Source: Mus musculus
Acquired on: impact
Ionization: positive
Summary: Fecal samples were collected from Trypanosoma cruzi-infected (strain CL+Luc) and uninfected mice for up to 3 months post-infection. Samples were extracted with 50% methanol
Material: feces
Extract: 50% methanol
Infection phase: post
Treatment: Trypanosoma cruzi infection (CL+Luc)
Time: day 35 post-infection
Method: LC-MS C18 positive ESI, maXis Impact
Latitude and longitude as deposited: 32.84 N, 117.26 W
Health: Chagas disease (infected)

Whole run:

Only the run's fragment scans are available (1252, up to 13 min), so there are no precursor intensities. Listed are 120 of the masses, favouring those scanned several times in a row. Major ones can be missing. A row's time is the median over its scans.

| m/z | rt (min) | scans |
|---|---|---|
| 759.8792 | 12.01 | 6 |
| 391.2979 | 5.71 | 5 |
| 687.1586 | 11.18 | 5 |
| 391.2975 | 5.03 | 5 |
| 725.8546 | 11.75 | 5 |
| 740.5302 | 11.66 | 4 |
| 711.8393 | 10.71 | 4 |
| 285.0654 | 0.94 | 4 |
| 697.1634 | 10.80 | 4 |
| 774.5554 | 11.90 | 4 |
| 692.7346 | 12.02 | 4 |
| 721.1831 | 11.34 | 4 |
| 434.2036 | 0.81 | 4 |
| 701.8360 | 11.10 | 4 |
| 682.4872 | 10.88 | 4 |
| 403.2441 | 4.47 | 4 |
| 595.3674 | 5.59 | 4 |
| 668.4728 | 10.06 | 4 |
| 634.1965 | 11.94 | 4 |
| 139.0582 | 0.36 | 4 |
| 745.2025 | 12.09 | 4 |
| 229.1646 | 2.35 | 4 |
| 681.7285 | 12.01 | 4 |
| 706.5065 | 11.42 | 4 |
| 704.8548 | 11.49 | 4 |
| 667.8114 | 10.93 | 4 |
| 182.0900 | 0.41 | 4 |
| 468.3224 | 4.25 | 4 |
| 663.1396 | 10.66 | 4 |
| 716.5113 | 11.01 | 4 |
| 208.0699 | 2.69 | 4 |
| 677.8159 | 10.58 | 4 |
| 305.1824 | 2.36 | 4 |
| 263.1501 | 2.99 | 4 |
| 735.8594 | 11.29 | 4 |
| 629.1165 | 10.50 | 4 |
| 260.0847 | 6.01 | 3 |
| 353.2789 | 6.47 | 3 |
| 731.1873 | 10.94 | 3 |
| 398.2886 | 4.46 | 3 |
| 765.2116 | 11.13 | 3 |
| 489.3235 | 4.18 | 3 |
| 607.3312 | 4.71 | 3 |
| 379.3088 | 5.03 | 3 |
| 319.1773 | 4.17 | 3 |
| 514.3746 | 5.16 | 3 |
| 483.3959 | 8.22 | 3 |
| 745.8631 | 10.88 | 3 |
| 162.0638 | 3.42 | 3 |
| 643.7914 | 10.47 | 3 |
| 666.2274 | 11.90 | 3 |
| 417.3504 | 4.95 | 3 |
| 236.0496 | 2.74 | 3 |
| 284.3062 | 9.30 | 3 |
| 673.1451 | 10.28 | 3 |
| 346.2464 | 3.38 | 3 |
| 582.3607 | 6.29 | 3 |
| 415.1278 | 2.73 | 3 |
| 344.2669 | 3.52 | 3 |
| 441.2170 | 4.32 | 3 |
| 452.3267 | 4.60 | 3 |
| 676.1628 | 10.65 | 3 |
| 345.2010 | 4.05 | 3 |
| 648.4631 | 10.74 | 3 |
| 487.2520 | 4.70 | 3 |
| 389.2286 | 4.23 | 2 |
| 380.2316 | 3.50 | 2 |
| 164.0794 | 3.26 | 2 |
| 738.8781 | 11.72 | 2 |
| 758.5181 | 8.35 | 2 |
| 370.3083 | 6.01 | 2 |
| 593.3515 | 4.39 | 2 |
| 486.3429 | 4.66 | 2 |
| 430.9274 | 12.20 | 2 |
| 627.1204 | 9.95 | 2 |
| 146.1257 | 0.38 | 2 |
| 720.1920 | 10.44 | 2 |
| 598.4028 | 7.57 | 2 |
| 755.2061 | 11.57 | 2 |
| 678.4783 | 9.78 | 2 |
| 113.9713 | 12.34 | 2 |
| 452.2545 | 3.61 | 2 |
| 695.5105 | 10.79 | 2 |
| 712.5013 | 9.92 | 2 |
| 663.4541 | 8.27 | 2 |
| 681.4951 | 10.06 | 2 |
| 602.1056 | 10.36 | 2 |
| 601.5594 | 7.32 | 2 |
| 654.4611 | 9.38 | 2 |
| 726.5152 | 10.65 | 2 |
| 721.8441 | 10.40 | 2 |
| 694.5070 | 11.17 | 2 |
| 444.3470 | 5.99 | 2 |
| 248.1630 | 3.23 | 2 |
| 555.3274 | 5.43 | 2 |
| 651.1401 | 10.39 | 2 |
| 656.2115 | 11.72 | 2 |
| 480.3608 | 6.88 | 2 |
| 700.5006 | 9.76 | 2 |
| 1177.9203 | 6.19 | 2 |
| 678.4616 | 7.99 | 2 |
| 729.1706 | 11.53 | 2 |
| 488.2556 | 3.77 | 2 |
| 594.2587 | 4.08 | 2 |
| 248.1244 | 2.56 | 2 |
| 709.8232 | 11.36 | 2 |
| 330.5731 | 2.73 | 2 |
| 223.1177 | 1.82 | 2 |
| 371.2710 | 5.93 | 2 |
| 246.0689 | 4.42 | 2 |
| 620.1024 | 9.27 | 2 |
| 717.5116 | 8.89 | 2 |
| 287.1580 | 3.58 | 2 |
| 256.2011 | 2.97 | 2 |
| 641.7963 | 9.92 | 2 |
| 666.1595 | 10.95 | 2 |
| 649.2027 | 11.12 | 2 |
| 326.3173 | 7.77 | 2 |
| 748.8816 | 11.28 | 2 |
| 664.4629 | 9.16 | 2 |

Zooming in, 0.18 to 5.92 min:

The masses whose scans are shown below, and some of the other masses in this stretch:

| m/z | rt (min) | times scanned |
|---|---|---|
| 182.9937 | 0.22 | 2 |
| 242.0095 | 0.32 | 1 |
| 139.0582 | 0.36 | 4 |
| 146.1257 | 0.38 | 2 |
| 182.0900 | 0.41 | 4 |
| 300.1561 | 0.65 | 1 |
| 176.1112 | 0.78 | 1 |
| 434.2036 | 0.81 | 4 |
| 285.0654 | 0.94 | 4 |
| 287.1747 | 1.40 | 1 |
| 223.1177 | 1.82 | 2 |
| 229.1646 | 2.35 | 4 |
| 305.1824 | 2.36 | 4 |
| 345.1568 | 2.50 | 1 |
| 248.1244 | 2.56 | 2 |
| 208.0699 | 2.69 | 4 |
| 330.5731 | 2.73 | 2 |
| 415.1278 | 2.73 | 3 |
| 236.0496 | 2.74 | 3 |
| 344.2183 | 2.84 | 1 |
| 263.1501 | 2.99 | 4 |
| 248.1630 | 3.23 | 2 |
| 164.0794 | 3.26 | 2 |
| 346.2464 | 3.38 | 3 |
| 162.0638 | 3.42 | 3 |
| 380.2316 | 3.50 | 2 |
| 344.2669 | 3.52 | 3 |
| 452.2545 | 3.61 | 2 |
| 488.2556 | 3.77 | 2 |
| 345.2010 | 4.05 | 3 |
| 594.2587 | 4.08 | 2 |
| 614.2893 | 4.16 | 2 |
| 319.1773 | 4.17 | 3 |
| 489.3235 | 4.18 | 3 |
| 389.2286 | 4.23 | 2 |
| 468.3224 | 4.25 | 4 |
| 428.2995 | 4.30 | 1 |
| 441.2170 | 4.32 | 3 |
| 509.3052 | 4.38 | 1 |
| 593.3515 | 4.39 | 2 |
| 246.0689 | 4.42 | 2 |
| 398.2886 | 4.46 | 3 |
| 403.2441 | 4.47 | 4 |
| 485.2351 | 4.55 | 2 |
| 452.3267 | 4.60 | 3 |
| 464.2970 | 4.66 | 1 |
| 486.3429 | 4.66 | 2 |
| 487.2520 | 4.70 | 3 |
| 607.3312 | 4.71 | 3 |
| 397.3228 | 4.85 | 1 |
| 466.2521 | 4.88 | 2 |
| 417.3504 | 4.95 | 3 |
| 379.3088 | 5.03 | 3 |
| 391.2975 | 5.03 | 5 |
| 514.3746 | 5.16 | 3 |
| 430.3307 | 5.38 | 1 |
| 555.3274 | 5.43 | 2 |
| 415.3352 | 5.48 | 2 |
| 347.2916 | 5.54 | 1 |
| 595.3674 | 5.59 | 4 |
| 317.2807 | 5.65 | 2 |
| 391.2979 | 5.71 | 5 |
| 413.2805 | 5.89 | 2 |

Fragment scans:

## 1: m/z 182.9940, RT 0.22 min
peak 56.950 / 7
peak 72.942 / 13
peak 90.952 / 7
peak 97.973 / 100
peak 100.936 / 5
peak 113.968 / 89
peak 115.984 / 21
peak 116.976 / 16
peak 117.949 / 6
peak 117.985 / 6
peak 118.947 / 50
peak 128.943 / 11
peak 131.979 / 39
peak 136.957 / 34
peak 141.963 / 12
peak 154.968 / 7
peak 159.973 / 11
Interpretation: Likely inorganic or metal-containing ion. Estimated probability 0.80.

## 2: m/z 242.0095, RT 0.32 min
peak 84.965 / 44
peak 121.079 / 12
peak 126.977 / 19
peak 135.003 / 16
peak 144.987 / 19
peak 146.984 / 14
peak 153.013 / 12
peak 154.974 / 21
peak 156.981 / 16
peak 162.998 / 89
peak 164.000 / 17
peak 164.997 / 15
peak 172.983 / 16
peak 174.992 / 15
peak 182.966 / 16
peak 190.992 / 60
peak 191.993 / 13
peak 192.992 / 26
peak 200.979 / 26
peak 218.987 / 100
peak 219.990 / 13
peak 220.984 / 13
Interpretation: Likely inorganic or metal-containing ion. Estimated probability 0.80.

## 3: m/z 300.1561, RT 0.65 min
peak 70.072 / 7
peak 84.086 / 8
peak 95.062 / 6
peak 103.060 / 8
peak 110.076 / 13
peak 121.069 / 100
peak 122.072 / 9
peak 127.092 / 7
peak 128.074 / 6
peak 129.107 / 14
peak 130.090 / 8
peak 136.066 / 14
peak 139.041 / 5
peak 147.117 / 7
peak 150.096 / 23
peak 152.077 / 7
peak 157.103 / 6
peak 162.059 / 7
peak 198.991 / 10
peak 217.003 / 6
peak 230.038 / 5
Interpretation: No formula scored well. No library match.

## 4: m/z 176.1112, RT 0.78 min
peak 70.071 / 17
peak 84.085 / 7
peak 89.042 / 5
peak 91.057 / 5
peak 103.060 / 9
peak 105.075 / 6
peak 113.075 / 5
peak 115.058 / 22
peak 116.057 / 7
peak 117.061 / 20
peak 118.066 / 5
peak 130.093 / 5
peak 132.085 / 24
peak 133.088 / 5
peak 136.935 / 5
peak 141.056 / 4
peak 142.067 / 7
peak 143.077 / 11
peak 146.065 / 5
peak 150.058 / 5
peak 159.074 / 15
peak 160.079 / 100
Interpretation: Best ion formula, uncertain: C8H18NOS+. Estimated probability 0.57.
Peaks: 89.042: C4H9S+ | 105.075: C5H13S+ | 115.058: C6H11S+ | 132.085: C6H14NS+ | 146.065: C6H12NOS+ | 160.079: C7H14NOS+

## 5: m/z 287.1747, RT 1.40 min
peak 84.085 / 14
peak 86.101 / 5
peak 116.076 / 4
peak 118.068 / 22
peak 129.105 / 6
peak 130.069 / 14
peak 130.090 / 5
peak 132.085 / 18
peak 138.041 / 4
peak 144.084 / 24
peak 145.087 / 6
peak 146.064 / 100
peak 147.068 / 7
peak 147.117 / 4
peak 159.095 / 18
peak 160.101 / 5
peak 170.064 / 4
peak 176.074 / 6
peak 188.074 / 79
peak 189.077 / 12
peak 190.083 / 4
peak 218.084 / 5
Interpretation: Likely formula C17H22N2O2 ([M+H]+, ion C17H23N2O2+). Some main peaks are unassigned, so the spectrum may be mixed.

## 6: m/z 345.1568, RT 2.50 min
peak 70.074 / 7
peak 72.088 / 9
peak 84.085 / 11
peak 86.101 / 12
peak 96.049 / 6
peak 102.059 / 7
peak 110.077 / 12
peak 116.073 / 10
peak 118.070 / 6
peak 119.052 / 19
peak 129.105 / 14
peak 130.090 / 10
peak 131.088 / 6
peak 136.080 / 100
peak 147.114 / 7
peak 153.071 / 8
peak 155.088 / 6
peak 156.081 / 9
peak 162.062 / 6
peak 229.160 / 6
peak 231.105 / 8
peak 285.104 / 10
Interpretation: Best ion formula, uncertain: C16H25O8+. The call may need more than this one scan. Some main peaks are unassigned, so the spectrum may be mixed.

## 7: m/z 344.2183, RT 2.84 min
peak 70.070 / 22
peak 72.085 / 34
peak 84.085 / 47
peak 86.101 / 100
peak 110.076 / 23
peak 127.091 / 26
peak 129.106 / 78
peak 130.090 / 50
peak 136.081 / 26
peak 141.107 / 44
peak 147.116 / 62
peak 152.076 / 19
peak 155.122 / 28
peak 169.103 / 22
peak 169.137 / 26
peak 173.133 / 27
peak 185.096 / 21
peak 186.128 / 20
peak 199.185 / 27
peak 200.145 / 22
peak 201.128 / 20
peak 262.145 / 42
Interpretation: No formula scored well. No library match.

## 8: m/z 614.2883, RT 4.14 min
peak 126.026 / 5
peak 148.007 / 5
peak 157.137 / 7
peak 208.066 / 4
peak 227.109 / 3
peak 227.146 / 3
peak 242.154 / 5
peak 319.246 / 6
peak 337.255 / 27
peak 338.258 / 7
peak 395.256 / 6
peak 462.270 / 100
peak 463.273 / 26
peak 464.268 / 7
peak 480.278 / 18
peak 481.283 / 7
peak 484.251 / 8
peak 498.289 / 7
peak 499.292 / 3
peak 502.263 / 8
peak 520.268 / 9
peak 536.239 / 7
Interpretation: [M+NH4]+ of C26H45NO10S2; a weak lead is 3-Sulfocholyltaurine, CC(CCC(=O)NCCS(=O)(=O)O)C1CCC2C3C(O)CC4CC(OS(=O)(=O)O)CCC4(C)C3CC(O)C12C or something close to it. The selected precursor is its M+1 isotope peak. Estimated probability 0.50.

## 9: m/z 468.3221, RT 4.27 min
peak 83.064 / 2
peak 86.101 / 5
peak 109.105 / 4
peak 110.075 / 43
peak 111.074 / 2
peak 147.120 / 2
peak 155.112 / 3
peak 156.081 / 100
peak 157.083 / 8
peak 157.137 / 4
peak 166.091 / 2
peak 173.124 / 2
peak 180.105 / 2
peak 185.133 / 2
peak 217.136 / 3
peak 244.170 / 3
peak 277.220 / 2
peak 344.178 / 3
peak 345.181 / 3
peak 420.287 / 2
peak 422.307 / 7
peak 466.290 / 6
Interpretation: [M+H]+ of C28H41N3O3; a weak lead is CCC=CCC=CCC=CCC=CCC=CCCCCCC(=O)NC(Cc1ncc[nH]1)C(=O)O or something close to it. A better scan would help confirm this. Estimated probability 0.62.
Peaks: 156.081: C11H10N+
Candidates for C28H41N3O3 [M+H]+, with the chance of each: CCC=CCC=CCC=CCC=CCC=CCCCCCC(=O)NC(Cc1ncc[nH]1)C(=O)O: 18% | something else: 82%

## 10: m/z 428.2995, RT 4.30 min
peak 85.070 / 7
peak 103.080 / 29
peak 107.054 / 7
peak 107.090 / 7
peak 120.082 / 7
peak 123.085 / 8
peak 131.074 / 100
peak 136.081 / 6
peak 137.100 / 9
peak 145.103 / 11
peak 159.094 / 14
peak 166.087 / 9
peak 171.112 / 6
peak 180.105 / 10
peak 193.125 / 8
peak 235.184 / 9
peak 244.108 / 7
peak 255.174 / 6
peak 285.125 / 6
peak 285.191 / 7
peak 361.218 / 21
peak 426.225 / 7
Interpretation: No formula scored well. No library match.

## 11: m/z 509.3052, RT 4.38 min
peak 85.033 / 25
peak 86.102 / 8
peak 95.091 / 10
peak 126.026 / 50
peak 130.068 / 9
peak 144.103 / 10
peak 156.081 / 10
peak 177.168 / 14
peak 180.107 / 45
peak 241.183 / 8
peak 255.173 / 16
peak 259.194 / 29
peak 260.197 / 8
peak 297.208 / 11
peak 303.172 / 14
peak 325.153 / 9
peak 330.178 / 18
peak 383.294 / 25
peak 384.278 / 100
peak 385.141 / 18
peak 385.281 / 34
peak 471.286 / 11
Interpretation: No formula scored well. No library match.

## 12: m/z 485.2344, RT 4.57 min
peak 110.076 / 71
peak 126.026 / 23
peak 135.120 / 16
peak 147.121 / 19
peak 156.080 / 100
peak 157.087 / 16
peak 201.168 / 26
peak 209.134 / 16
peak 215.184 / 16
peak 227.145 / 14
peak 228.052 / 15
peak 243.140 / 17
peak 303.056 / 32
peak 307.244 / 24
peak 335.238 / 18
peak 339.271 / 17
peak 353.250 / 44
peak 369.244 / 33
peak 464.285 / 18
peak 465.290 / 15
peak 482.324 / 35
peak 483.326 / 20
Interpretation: Best ion formula, uncertain: C24H38O8P+. A better scan would help confirm this. Some main peaks are unassigned, so the spectrum may be mixed.

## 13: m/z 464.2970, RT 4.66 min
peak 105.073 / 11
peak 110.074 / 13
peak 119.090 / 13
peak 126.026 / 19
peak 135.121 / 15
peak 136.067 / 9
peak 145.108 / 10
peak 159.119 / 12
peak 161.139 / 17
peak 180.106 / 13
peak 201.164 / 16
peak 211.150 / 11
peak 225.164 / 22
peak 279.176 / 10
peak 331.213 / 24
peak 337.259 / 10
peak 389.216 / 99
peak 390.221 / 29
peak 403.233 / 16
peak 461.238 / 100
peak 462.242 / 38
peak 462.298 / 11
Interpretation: No formula scored well. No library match.

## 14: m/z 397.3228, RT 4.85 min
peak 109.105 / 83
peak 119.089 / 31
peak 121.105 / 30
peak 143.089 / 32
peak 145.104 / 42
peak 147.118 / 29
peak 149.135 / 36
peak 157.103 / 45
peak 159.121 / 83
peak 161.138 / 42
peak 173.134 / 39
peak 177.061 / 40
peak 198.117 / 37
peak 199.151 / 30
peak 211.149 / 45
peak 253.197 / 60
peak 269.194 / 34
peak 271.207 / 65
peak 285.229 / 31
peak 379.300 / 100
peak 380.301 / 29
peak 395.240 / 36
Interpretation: No formula scored well. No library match.

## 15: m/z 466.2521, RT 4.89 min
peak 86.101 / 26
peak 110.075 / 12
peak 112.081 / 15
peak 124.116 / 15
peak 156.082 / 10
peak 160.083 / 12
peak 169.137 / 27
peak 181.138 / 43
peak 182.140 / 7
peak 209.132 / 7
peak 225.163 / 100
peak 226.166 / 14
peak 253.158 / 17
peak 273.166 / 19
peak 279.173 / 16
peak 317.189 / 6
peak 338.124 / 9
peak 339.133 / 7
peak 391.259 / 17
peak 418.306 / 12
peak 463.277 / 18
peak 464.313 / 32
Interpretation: No formula scored well. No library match.

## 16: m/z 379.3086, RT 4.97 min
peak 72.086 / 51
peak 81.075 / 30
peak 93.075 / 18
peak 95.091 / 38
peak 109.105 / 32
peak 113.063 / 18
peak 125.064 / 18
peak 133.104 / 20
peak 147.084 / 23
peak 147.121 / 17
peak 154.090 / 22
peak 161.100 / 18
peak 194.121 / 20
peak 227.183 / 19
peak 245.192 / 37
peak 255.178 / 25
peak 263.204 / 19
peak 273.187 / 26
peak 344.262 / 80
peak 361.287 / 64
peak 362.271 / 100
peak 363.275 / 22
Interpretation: No formula scored well. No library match.

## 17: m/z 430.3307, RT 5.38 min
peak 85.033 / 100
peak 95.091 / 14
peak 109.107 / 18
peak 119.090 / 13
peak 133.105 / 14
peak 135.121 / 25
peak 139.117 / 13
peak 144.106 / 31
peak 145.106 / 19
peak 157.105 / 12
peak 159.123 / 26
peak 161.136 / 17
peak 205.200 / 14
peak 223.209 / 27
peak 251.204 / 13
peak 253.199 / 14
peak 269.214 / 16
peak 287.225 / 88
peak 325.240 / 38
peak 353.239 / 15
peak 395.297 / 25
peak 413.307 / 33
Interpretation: Losses from the precursor: NH3 to 413.307, H2O + NH3 to 395.297. No formula scored well. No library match.

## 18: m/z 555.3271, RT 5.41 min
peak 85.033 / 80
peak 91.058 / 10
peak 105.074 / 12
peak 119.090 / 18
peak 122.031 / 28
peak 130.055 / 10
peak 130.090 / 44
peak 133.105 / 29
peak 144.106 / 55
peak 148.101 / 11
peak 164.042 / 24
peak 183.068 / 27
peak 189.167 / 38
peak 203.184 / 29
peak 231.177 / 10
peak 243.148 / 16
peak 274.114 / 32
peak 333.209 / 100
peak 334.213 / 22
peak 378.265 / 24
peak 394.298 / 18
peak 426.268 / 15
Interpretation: Best ion formula, uncertain: C26H48N2NaO9+. The call may need more than this one scan.

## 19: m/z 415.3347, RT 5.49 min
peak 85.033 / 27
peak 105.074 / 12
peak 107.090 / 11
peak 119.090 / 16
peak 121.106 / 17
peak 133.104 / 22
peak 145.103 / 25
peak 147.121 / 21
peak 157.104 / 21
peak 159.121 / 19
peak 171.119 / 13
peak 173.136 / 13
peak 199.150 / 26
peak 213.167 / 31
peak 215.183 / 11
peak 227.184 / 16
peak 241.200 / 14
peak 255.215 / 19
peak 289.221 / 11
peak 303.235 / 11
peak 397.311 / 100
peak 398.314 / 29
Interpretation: No formula scored well. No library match.

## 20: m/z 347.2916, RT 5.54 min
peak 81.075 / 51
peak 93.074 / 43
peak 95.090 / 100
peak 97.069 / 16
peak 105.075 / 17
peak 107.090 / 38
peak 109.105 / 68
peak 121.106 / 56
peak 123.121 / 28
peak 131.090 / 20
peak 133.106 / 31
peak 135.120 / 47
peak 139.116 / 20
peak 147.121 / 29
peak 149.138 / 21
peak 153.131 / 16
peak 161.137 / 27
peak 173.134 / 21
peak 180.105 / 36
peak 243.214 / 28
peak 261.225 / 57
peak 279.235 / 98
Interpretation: No formula scored well. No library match.

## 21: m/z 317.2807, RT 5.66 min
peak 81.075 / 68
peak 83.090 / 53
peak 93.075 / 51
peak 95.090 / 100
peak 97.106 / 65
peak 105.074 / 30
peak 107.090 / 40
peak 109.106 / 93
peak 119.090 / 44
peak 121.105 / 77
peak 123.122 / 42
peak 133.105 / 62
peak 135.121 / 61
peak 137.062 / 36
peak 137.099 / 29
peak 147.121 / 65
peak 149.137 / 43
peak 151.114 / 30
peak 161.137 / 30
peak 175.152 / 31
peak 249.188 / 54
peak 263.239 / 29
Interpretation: No formula scored well. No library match.

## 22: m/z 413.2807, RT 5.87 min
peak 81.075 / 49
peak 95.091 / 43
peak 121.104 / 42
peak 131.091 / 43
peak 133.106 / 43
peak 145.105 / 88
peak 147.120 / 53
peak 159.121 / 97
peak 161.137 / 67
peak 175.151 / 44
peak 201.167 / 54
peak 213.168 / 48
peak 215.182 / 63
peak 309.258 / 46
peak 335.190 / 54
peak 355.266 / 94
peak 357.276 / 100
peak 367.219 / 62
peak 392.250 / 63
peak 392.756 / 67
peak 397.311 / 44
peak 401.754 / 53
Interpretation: Best ion formula, uncertain: C25H37N2O3+.

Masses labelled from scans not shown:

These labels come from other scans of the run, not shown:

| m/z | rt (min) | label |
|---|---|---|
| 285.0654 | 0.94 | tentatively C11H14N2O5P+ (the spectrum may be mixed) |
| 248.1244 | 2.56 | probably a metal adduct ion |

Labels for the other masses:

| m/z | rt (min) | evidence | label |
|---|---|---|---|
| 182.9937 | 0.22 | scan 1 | probably an inorganic or metal-containing ion |
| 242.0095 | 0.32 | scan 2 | probably an inorganic or metal-containing ion |
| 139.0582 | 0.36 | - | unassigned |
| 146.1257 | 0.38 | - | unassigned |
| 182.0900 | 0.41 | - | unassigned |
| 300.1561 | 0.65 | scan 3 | unassigned |
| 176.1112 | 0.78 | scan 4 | tentatively C8H18NOS+ |
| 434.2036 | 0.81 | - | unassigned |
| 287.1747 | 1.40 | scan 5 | probably C17H22N2O2 [M+H]+ (the spectrum may be mixed) |
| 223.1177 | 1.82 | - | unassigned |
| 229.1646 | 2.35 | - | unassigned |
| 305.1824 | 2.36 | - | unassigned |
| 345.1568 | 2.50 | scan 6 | tentatively C16H25O8+ (the spectrum may be mixed) |
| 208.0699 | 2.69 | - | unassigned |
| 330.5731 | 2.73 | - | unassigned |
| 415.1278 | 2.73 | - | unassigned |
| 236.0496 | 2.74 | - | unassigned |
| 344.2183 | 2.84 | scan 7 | unassigned |
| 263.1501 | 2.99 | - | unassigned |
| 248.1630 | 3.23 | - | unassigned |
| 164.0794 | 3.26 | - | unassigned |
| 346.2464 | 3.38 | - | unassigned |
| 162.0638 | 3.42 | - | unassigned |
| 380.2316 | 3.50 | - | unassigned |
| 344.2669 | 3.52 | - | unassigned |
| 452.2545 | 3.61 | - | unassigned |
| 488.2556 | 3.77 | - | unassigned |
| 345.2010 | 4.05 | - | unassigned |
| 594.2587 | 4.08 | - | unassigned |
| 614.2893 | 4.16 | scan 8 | perhaps an isotope peak of C26H49N2O10S2+ |
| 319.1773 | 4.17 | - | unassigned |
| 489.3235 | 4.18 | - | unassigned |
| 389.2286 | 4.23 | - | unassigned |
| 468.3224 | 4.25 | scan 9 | tentatively CCC=CCC=CCC=CCC=CCC=CCCCCCC(=O)NC(Cc1ncc[nH]1)C(=O)O or an isomer, C28H41N3O3 [M+H]+ |
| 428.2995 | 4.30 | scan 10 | unassigned |
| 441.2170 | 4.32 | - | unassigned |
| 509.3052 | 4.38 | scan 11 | unassigned |
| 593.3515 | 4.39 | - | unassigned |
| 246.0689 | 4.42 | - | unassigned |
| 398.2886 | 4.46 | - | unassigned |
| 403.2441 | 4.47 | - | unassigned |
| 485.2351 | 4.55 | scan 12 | tentatively C24H38O8P+ (the spectrum may be mixed) |
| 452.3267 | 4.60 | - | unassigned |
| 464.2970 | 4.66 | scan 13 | unassigned |
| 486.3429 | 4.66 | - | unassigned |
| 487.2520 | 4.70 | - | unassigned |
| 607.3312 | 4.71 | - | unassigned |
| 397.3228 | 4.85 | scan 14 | unassigned |
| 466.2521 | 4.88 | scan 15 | unassigned |
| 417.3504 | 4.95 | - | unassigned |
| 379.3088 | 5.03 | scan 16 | unassigned |
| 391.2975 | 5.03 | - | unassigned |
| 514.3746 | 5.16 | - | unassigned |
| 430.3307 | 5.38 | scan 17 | unassigned |
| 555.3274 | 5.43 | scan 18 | tentatively C26H48N2NaO9+ |
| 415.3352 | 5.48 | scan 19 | unassigned |
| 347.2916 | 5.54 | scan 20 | unassigned |
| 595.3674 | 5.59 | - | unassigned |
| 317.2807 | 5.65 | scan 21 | unassigned |
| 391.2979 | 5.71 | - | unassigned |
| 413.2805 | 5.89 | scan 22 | tentatively C25H37N2O3+ |